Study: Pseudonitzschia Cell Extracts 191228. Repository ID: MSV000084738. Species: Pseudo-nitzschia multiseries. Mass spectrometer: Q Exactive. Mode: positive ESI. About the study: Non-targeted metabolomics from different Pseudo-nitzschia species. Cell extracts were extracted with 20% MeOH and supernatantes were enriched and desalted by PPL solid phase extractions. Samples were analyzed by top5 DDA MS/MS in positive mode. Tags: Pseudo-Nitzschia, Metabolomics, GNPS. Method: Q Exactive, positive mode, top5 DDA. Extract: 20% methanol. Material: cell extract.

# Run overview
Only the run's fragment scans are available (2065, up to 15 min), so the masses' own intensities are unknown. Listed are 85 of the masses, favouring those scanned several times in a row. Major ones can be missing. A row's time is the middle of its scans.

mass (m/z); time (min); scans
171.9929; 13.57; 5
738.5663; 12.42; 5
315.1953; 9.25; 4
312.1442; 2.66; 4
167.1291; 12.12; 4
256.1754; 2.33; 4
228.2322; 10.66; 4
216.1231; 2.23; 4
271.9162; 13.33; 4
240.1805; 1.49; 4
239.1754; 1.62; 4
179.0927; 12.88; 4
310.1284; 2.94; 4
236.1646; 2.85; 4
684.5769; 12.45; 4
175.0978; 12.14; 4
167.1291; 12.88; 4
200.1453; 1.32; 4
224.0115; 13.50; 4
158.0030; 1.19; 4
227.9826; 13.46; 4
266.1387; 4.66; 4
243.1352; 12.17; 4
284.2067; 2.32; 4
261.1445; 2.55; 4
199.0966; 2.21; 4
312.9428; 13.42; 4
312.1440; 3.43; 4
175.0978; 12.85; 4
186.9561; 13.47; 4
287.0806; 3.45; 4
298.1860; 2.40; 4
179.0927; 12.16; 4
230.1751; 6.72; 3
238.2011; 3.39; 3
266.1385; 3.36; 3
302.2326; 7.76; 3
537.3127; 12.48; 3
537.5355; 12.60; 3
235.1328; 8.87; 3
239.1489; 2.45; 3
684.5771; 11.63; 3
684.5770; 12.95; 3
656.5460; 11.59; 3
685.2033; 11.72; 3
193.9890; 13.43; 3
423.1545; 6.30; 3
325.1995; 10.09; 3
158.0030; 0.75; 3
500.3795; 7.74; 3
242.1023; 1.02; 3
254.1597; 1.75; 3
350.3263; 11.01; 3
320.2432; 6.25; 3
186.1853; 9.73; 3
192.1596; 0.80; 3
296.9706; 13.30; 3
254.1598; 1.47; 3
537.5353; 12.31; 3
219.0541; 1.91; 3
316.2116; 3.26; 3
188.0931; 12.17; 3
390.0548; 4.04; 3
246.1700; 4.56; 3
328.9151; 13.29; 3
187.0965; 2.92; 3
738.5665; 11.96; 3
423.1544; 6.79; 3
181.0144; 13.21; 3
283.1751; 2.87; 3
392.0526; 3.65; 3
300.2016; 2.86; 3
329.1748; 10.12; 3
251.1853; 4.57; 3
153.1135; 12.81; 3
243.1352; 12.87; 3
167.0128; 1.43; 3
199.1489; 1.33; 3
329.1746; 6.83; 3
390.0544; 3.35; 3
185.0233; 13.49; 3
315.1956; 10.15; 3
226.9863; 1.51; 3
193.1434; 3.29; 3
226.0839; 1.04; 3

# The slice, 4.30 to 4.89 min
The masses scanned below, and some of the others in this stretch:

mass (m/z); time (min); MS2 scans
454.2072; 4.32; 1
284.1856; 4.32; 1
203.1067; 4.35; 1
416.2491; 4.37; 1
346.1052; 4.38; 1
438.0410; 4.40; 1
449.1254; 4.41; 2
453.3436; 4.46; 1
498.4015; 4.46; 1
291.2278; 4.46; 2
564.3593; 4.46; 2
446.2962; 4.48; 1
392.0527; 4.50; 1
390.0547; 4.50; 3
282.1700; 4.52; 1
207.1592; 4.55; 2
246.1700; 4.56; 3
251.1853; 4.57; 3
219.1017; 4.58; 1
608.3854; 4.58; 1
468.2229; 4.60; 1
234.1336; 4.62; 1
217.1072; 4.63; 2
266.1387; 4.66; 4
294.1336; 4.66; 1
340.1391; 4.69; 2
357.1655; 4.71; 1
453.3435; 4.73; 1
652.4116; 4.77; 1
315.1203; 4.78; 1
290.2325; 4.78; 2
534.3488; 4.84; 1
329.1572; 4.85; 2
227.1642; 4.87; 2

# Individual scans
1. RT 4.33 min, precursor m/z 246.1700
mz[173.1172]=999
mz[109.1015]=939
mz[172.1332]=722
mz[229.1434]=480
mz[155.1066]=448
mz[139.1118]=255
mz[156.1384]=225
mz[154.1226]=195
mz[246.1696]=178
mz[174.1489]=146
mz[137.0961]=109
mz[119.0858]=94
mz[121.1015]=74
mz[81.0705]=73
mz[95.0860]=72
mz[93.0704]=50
Composition C12H24NO4+; not identified further.
Annotated peaks:
- 81.0705 C6H9+
- 93.0704 C7H9+
- 95.0860 C7H11+
- 109.1015 C8H13+
- 119.0858 C9H11+
- 121.1015 C9H13+
- 137.0961 C9H13O+
- 139.1118 C9H15O+
- 154.1226 C9H16NO+ (C3H8O3 lost)
- 155.1066 C9H15O2+ (C3H9NO2 lost)
- 156.1384 C9H18NO+ (C3H6O3 lost)
- 172.1332 C9H18NO2+ (C3H6O2 lost)
- 173.1172 C9H17O3+ (C3H7NO lost)
- 174.1489 C9H20NO2+ (C3H4O2 lost)
- 229.1434 C12H21O4+ (NH3 lost)
- 246.1696 C12H24NO4+ precursor

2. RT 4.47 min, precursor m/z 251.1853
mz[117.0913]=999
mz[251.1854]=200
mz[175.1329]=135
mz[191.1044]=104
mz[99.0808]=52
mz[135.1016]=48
Ion C12H27O5+, likely [M+H]+ of C12H26O5; structure open. Likely class: Organooxygen compounds.
Candidates for C12H26O5 [M+H]+, with the chance of each:
- 29% CC(O)COCC(C)OC(C)COCC(C)O
- 18% Tetrapropylene glycol, CC(O)COC(C)COC(C)COC(C)CO
- 17% CC(O)COC(C)COCC(C)OCC(C)O
- 9% 1-[2-[2-(2-hydroxypropoxy)propoxy]propoxy]propan-2-ol, CC(O)COCC(C)OCC(C)OCC(C)O
- 9% 3-[3-[3-(3-hydroxypropoxy)propoxy]propoxy]propan-1-ol, OCCCOCCCOCCCOCCCO
- 18% none of these
Annotated peaks:
- 99.0808 C6H11O+
- 117.0913 C6H13O2+
- 135.1016 C6H15O3+
- 175.1329 C9H19O3+ (C3H8O2 lost)
- 251.1854 C12H27O5+ precursor

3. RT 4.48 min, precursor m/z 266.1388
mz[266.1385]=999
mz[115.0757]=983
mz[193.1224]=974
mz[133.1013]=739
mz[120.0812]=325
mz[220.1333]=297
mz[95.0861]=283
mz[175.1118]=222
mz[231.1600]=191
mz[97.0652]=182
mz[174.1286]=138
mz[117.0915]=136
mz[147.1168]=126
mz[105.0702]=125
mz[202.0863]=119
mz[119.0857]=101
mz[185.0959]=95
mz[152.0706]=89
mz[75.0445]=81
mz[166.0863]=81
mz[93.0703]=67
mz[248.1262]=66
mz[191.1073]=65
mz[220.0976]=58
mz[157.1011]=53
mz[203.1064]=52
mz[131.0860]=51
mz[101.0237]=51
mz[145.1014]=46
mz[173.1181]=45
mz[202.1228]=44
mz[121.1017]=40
Composition C14H20NO4+; not identified further.
Annotated peaks:
- 75.0445 C3H7O2+
- 93.0703 C7H9+
- 95.0861 C7H11+
- 97.0652 C6H9O+
- 101.0237 C4H5O3+
- 105.0702 C8H9+
- 115.0757 C6H11O2+
- 117.0915 C6H13O2+
- 119.0857 C9H11+
- 120.0812 C8H10N+
- 121.1017 C9H13+
- 131.0860 C10H11+
- 133.1013 C10H13+
- 145.1014 C11H13+
- 147.1168 C11H15+
- 152.0706 C8H10NO2+
- 157.1011 C12H13+
- 166.0863 C9H12NO2+
- 173.1181 C9H17O3+ (C5H3NO lost)
- 174.1286 C12H16N+ (C2H4O4 lost)
- 175.1118 C12H15O+ (C2H5NO3 lost)
- 185.0959 C13H13O+
- 191.1073 C12H15O2+ (C2H5NO2 lost)
- 193.1224 C12H17O2+ (C2H3NO2 lost)
- 202.0863 C12H12NO2+
- 202.1228 C13H16NO+ (CH2O2 + H2O lost)
- 203.1064 C13H15O2+ (CH5NO2 lost)
- 220.0976 C12H14NO3+ (C2H6O lost)
- 220.1333 C13H18NO2+ (CH2O2 lost)
- 266.1385 C14H20NO4+ precursor

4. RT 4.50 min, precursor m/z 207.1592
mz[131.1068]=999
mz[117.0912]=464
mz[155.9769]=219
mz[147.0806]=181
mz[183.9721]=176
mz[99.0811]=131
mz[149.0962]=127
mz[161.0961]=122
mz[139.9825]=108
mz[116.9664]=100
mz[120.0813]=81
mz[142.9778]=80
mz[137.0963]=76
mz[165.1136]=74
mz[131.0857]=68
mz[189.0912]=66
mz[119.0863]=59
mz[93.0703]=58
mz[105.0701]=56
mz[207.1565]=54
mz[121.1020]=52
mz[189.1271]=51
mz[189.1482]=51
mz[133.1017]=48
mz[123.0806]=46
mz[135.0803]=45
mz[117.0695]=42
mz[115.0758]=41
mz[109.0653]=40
Ion C10H23O4+, likely [M+H]+ of C10H22O4; structure open.
Annotated peaks:
- 93.0703 C7H9+
- 99.0811 C6H11O+
- 105.0701 C8H9+
- 109.0653 C7H9O+
- 117.0912 C6H13O2+ (C4H10O2 lost)
- 119.0863 C9H11+
- 121.1020 C9H13+
- 123.0806 C8H11O+
- 131.1068 C7H15O2+ (C3H8O2 lost)
- 137.0963 C9H13O+
- 189.1482 C10H21O3+ (H2O lost)

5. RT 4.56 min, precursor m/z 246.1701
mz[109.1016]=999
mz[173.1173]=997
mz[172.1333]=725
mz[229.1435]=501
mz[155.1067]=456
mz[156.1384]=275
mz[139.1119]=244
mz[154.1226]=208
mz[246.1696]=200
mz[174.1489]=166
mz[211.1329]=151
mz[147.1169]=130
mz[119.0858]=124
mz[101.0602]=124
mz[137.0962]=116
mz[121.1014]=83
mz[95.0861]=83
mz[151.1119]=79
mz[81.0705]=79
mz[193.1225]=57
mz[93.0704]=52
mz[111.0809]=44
Composition C12H24NO4+; not identified further.
Annotated peaks:
- 81.0705 C6H9+
- 93.0704 C7H9+
- 95.0861 C7H11+
- 101.0602 C5H9O2+
- 109.1016 C8H13+
- 111.0809 C7H11O+
- 119.0858 C9H11+
- 121.1014 C9H13+
- 137.0962 C9H13O+
- 139.1119 C9H15O+
- 147.1169 C11H15+
- 151.1119 C10H15O+
- 154.1226 C9H16NO+ (C3H8O3 lost)
- 155.1067 C9H15O2+ (C3H9NO2 lost)
- 156.1384 C9H18NO+ (C3H6O3 lost)
- 172.1333 C9H18NO2+ (C3H6O2 lost)
- 173.1173 C9H17O3+ (C3H7NO lost)
- 174.1489 C9H20NO2+ (C3H4O2 lost)
- 193.1225 C12H17O2+ (2 H2O + NH3 lost)
- 211.1329 C12H19O3+ (H2O + NH3 lost)
- 229.1435 C12H21O4+ (NH3 lost)
- 246.1696 C12H24NO4+ precursor

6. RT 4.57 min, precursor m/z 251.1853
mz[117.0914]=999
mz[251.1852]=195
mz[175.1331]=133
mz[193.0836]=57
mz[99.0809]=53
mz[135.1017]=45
Ion C12H27O5+, likely [M+H]+ of C12H26O5; structure open. Likely class: Organooxygen compounds.
Candidates for C12H26O5 [M+H]+, with the chance of each:
- 29% CC(O)COCC(C)OC(C)COCC(C)O
- 18% Tetrapropylene glycol, CC(O)COC(C)COC(C)COC(C)CO
- 17% CC(O)COC(C)COCC(C)OCC(C)O
- 9% 1-[2-[2-(2-hydroxypropoxy)propoxy]propoxy]propan-2-ol, CC(O)COCC(C)OCC(C)OCC(C)O
- 9% 3-[3-[3-(3-hydroxypropoxy)propoxy]propoxy]propan-1-ol, OCCCOCCCOCCCOCCCO
- 18% none of these
Annotated peaks:
- 99.0809 C6H11O+
- 117.0914 C6H13O2+
- 135.1017 C6H15O3+
- 175.1331 C9H19O3+ (C3H8O2 lost)
- 251.1852 C12H27O5+ precursor

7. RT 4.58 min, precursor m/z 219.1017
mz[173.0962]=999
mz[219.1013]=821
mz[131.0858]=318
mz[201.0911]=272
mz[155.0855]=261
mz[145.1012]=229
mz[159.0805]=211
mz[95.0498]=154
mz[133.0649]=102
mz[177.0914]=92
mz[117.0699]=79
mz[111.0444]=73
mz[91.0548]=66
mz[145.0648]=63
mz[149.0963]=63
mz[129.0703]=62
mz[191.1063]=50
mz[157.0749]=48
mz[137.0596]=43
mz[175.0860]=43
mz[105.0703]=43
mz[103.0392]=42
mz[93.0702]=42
Composition C13H15O3+; not identified further.
Annotated peaks:
- 91.0548 C7H7+
- 93.0702 C7H9+
- 95.0498 C6H7O+
- 103.0392 C4H7O3+
- 105.0703 C8H9+
- 111.0444 C6H7O2+
- 117.0699 C9H9+
- 129.0703 C10H9+ (C3H6O3 lost)
- 131.0858 C10H11+ (C3H4O3 lost)
- 133.0649 C9H9O+ (C4H6O2 lost)
- 137.0596 C8H9O2+ (C5H6O lost)
- 145.0648 C10H9O+ (C3H6O2 lost)
- 145.1012 C11H13+ (C2H2O3 lost)
- 149.0963 C10H13O+ (C3H2O2 lost)
- 155.0855 C12H11+ (CH2O2 + H2O lost)
- 159.0805 C11H11O+ (C2H4O2 lost)
- 173.0962 C12H13O+ (CH2O2 lost)
- 177.0914 C11H13O2+ (C2H2O lost)
- 191.1063 C12H15O2+ (CO lost)
- 201.0911 C13H13O2+ (H2O lost)
- 219.1013 C13H15O3+ precursor

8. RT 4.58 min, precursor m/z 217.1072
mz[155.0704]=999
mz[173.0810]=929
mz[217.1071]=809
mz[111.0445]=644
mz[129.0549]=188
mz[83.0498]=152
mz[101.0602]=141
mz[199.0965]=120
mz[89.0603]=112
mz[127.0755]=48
Composition C10H17O5+; not identified further.
Annotated peaks:
- 83.0498 C5H7O+
- 89.0603 C4H9O2+
- 101.0602 C5H9O2+
- 111.0445 C6H7O2+
- 127.0755 C7H11O2+ (C3H6O3 lost)
- 129.0549 C6H9O3+ (C4H8O2 lost)
- 155.0704 C8H11O3+ (C2H6O2 lost)
- 173.0810 C8H13O4+ (C2H4O lost)
- 199.0965 C10H15O4+ (H2O lost)
- 217.1071 C10H17O5+ precursor

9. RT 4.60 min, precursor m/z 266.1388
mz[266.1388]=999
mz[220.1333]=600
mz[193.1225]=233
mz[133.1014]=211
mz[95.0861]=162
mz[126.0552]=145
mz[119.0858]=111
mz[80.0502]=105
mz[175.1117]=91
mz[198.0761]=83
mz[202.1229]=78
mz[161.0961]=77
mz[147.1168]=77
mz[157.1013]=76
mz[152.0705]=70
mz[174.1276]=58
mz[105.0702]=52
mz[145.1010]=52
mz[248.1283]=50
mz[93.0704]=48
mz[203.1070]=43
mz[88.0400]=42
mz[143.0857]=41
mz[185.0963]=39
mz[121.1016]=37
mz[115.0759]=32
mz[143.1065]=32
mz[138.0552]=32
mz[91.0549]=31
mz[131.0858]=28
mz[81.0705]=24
Level 3: related to the [M+H]+ ion of 3-Pyrrolidineacetic acid, 2-carboxy-4-[(1Z,3E,5R)-5-carboxy-1-methyl-1,3-hexadien-1-yl]-, (2S,3S,4S)-, CC(=CC=CC(C)C(=O)O)C1CNC(C(=O)O)C1CC(=O)O, with -CH2O2 (-46.0055 Da). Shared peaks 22, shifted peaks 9. Ion C14H20NO4+, neutral C14H19NO4. The link is tentative.
Annotated peaks:
- 80.0502 C5H6N+
- 88.0400 C3H6NO2+
- 93.0704 C7H9+
- 95.0861 C7H11+
- 105.0702 C8H9+
- 119.0858 C9H11+
- 121.1016 C9H13+
- 126.0552 C6H8NO2+
- 131.0858 C10H11+
- 133.1014 C10H13+
- 138.0552 C7H8NO2+
- 143.0857 C11H11+
- 145.1010 C11H13+
- 147.1168 C11H15+
- 152.0705 C8H10NO2+
- 157.1013 C12H13+
- 161.0961 C11H13O+
- 174.1276 C12H16N+ (C2H4O4 lost)
- 175.1117 C12H15O+ (C2H5NO3 lost)
- 185.0963 C13H13O+
- 193.1225 C12H17O2+ (C2H3NO2 lost)
- 198.0761 C9H12NO4+ (C5H8 lost)
- 202.1229 C13H16NO+ (CH2O2 + H2O lost)
- 203.1070 C13H15O2+ (CH5NO2 lost)
- 220.1333 C13H18NO2+ (CH2O2 lost)
- 248.1283 C14H18NO3+ (H2O lost)
- 266.1388 C14H20NO4+ precursor

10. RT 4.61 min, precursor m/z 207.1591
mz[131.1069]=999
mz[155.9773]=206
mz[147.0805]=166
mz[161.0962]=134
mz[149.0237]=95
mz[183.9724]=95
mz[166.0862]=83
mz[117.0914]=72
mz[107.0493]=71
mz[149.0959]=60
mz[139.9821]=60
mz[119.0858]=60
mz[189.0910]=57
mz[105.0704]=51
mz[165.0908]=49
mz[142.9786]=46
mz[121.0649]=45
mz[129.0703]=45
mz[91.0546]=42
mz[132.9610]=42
Ion C10H23O4+, likely [M+H]+ of C10H22O4; structure open. Likely class: Organooxygen compounds.
Annotated peaks:
- 91.0546 C7H7+
- 105.0704 C8H9+
- 117.0914 C6H13O2+ (C4H10O2 lost)
- 119.0858 C9H11+
- 131.1069 C7H15O2+ (C3H8O2 lost)

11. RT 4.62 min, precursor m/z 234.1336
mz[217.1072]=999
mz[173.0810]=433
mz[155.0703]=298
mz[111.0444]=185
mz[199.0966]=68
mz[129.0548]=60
Composition C10H20NO5+; not identified further.
Annotated peaks:
- 111.0444 C6H7O2+
- 129.0548 C6H9O3+
- 155.0703 C8H11O3+
- 173.0810 C8H13O4+ (C2H7NO lost)
- 199.0966 C10H15O4+ (H2O + NH3 lost)
- 217.1072 C10H17O5+ (NH3 lost)

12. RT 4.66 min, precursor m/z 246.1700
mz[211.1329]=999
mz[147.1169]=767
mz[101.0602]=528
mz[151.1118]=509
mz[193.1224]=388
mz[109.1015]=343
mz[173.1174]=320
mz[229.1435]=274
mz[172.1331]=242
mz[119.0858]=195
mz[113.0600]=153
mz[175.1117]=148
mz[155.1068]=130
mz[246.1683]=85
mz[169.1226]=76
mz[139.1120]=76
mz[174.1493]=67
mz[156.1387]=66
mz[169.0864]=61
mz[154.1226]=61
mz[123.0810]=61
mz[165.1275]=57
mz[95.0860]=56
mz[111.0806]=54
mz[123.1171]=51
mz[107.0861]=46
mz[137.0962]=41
Composition C12H24NO4+; not identified further.
Annotated peaks:
- 95.0860 C7H11+
- 101.0602 C5H9O2+
- 107.0861 C8H11+
- 109.1015 C8H13+
- 111.0806 C7H11O+
- 113.0600 C6H9O2+
- 119.0858 C9H11+
- 123.0810 C8H11O+
- 123.1171 C9H15+
- 137.0962 C9H13O+
- 139.1120 C9H15O+
- 147.1169 C11H15+
- 151.1118 C10H15O+
- 154.1226 C9H16NO+ (C3H8O3 lost)
- 155.1068 C9H15O2+ (C3H9NO2 lost)
- 156.1387 C9H18NO+ (C3H6O3 lost)
- 165.1275 C11H17O+
- 169.0864 C9H13O3+
- 169.1226 C10H17O2+ (C2H7NO2 lost)
- 172.1331 C9H18NO2+ (C3H6O2 lost)
- 173.1174 C9H17O3+ (C3H7NO lost)
- 174.1493 C9H20NO2+ (C3H4O2 lost)
- 175.1117 C12H15O+
- 193.1224 C12H17O2+ (2 H2O + NH3 lost)
- 211.1329 C12H19O3+ (H2O + NH3 lost)
- 229.1435 C12H21O4+ (NH3 lost)
- 246.1683 C12H24NO4+ precursor

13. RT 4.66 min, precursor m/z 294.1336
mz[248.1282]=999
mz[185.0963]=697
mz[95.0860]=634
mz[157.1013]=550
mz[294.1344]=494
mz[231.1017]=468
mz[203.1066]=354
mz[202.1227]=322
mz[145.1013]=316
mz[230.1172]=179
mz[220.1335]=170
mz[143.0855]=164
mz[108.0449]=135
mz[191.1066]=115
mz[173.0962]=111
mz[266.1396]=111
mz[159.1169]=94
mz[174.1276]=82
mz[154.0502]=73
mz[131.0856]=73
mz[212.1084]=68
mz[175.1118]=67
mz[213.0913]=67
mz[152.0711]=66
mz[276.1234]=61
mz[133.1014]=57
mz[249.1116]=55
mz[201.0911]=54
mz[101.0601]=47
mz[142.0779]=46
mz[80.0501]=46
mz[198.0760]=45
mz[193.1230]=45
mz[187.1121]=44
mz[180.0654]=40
Composition C15H20NO5+; not identified further.
Annotated peaks:
- 80.0501 C5H6N+
- 95.0860 C7H11+
- 101.0601 C5H9O2+
- 108.0449 C6H6NO+
- 131.0856 C10H11+
- 133.1014 C10H13+
- 143.0855 C11H11+
- 145.1013 C11H13+
- 152.0711 C8H10NO2+
- 154.0502 C7H8NO3+
- 157.1013 C12H13+
- 159.1169 C12H15+
- 173.0962 C12H13O+
- 174.1276 C12H16N+
- 175.1118 C12H15O+
- 180.0654 C9H10NO3+
- 185.0963 C13H13O+
- 187.1121 C13H15O+
- 191.1066 C12H15O2+
- 193.1230 C12H17O2+
- 198.0760 C9H12NO4+ (C6H8O lost)
- 201.0911 C13H13O2+ (C2H7NO3 lost)
- 202.1227 C13H16NO+ (C2H4O4 lost)
- 203.1066 C13H15O2+ (C2H5NO3 lost)
- 212.1084 C14H14NO+
- 213.0913 C14H13O2+
- 220.1335 C13H18NO2+ (C2H2O3 lost)
- 231.1017 C14H15O3+ (CH5NO2 lost)
- 248.1282 C14H18NO3+ (CH2O2 lost)
- 266.1396 C14H20NO4+ (CO lost)
- 276.1234 C15H18NO4+ (H2O lost)
- 294.1344 C15H20NO5+ precursor

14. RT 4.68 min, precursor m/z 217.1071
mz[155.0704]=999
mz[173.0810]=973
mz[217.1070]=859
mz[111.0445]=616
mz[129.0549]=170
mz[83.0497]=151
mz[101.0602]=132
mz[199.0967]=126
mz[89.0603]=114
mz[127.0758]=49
Composition C10H17O5+; not identified further.
Annotated peaks:
- 83.0497 C5H7O+
- 89.0603 C4H9O2+
- 101.0602 C5H9O2+
- 111.0445 C6H7O2+
- 127.0758 C7H11O2+ (C3H6O3 lost)
- 129.0549 C6H9O3+ (C4H8O2 lost)
- 155.0704 C8H11O3+ (C2H6O2 lost)
- 173.0810 C8H13O4+ (C2H4O lost)
- 199.0967 C10H15O4+ (H2O lost)
- 217.1070 C10H17O5+ precursor

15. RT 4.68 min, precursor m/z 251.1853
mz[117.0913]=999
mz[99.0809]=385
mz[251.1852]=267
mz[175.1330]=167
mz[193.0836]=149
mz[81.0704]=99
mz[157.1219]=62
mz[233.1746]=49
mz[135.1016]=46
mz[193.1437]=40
Ion C12H27O5+, likely [M+H]+ of C12H26O5; structure open. Likely class: Organooxygen compounds.
Candidates for C12H26O5 [M+H]+, with the chance of each:
- 29% CC(O)COCC(C)OC(C)COCC(C)O
- 18% Tetrapropylene glycol, CC(O)COC(C)COC(C)COC(C)CO
- 17% CC(O)COC(C)COCC(C)OCC(C)O
- 9% 1-[2-[2-(2-hydroxypropoxy)propoxy]propoxy]propan-2-ol, CC(O)COCC(C)OCC(C)OCC(C)O
- 9% 3-[3-[3-(3-hydroxypropoxy)propoxy]propoxy]propan-1-ol, OCCCOCCCOCCCOCCCO
- 18% none of these
Annotated peaks:
- 81.0704 C6H9+
- 99.0809 C6H11O+
- 117.0913 C6H13O2+
- 135.1016 C6H15O3+
- 157.1219 C9H17O2+
- 175.1330 C9H19O3+ (C3H8O2 lost)
- 193.1437 C9H21O4+ (C3H6O lost)
- 233.1746 C12H25O4+ (H2O lost)
- 251.1852 C12H27O5+ precursor

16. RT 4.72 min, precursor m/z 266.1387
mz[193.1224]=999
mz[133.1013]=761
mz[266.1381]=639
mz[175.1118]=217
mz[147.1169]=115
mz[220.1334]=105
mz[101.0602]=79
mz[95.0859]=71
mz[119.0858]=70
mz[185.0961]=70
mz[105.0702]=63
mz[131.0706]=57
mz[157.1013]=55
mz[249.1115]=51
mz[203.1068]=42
Composition C14H20NO4+; not identified further.
Annotated peaks:
- 95.0859 C7H11+
- 101.0602 C5H9O2+
- 105.0702 C8H9+
- 119.0858 C9H11+
- 131.0706 C6H11O3+
- 133.1013 C10H13+
- 147.1169 C11H15+
- 157.1013 C12H13+
- 175.1118 C12H15O+ (C2H5NO3 lost)
- 185.0961 C13H13O+
- 193.1224 C12H17O2+ (C2H3NO2 lost)
- 203.1068 C13H15O2+ (CH5NO2 lost)
- 220.1334 C13H18NO2+ (CH2O2 lost)
- 266.1381 C14H20NO4+ precursor

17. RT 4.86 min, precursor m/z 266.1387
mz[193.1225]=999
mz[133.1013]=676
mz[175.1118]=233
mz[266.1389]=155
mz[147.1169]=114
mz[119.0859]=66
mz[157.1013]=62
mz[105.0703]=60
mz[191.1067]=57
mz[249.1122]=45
Composition C14H20NO4+; not identified further.
Annotated peaks:
- 105.0703 C8H9+
- 119.0859 C9H11+
- 133.1013 C10H13+
- 147.1169 C11H15+
- 157.1013 C12H13+
- 175.1118 C12H15O+ (C2H5NO3 lost)
- 191.1067 C12H15O2+ (C2H5NO2 lost)
- 193.1225 C12H17O2+ (C2H3NO2 lost)
- 249.1122 C14H17O4+ (NH3 lost)
- 266.1389 C14H20NO4+ precursor

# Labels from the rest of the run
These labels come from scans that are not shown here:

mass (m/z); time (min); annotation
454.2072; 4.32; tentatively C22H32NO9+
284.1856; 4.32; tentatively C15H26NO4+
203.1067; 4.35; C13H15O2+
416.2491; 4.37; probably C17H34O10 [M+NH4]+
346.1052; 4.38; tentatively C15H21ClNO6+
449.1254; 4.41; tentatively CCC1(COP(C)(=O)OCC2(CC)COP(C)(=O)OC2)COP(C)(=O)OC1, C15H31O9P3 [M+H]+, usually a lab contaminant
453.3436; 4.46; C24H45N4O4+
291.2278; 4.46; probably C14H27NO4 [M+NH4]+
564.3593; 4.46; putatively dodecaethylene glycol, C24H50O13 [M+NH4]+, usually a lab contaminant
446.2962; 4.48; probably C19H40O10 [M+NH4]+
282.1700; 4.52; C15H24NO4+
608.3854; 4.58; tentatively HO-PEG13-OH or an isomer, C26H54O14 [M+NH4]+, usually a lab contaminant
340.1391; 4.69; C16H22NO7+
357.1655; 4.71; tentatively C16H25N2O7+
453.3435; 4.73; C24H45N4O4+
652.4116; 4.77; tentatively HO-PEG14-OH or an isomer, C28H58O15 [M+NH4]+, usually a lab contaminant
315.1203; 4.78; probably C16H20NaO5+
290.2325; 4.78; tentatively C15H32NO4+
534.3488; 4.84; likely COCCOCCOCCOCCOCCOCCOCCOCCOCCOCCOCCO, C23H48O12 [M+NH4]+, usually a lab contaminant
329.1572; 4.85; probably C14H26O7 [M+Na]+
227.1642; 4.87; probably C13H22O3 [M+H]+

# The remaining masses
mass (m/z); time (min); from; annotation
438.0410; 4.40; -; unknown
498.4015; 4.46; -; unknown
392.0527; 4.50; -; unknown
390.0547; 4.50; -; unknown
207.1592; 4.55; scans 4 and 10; probably C10H22O4 [M+H]+
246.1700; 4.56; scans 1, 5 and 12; C12H24NO4+
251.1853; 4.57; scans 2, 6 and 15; probably C12H26O5 [M+H]+
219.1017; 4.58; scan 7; C13H15O3+
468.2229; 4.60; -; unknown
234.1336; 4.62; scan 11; C10H20NO5+
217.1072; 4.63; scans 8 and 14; C10H17O5+
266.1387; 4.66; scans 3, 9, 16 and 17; probably C14H19NO4 [M+H]+
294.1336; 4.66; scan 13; C15H20NO5+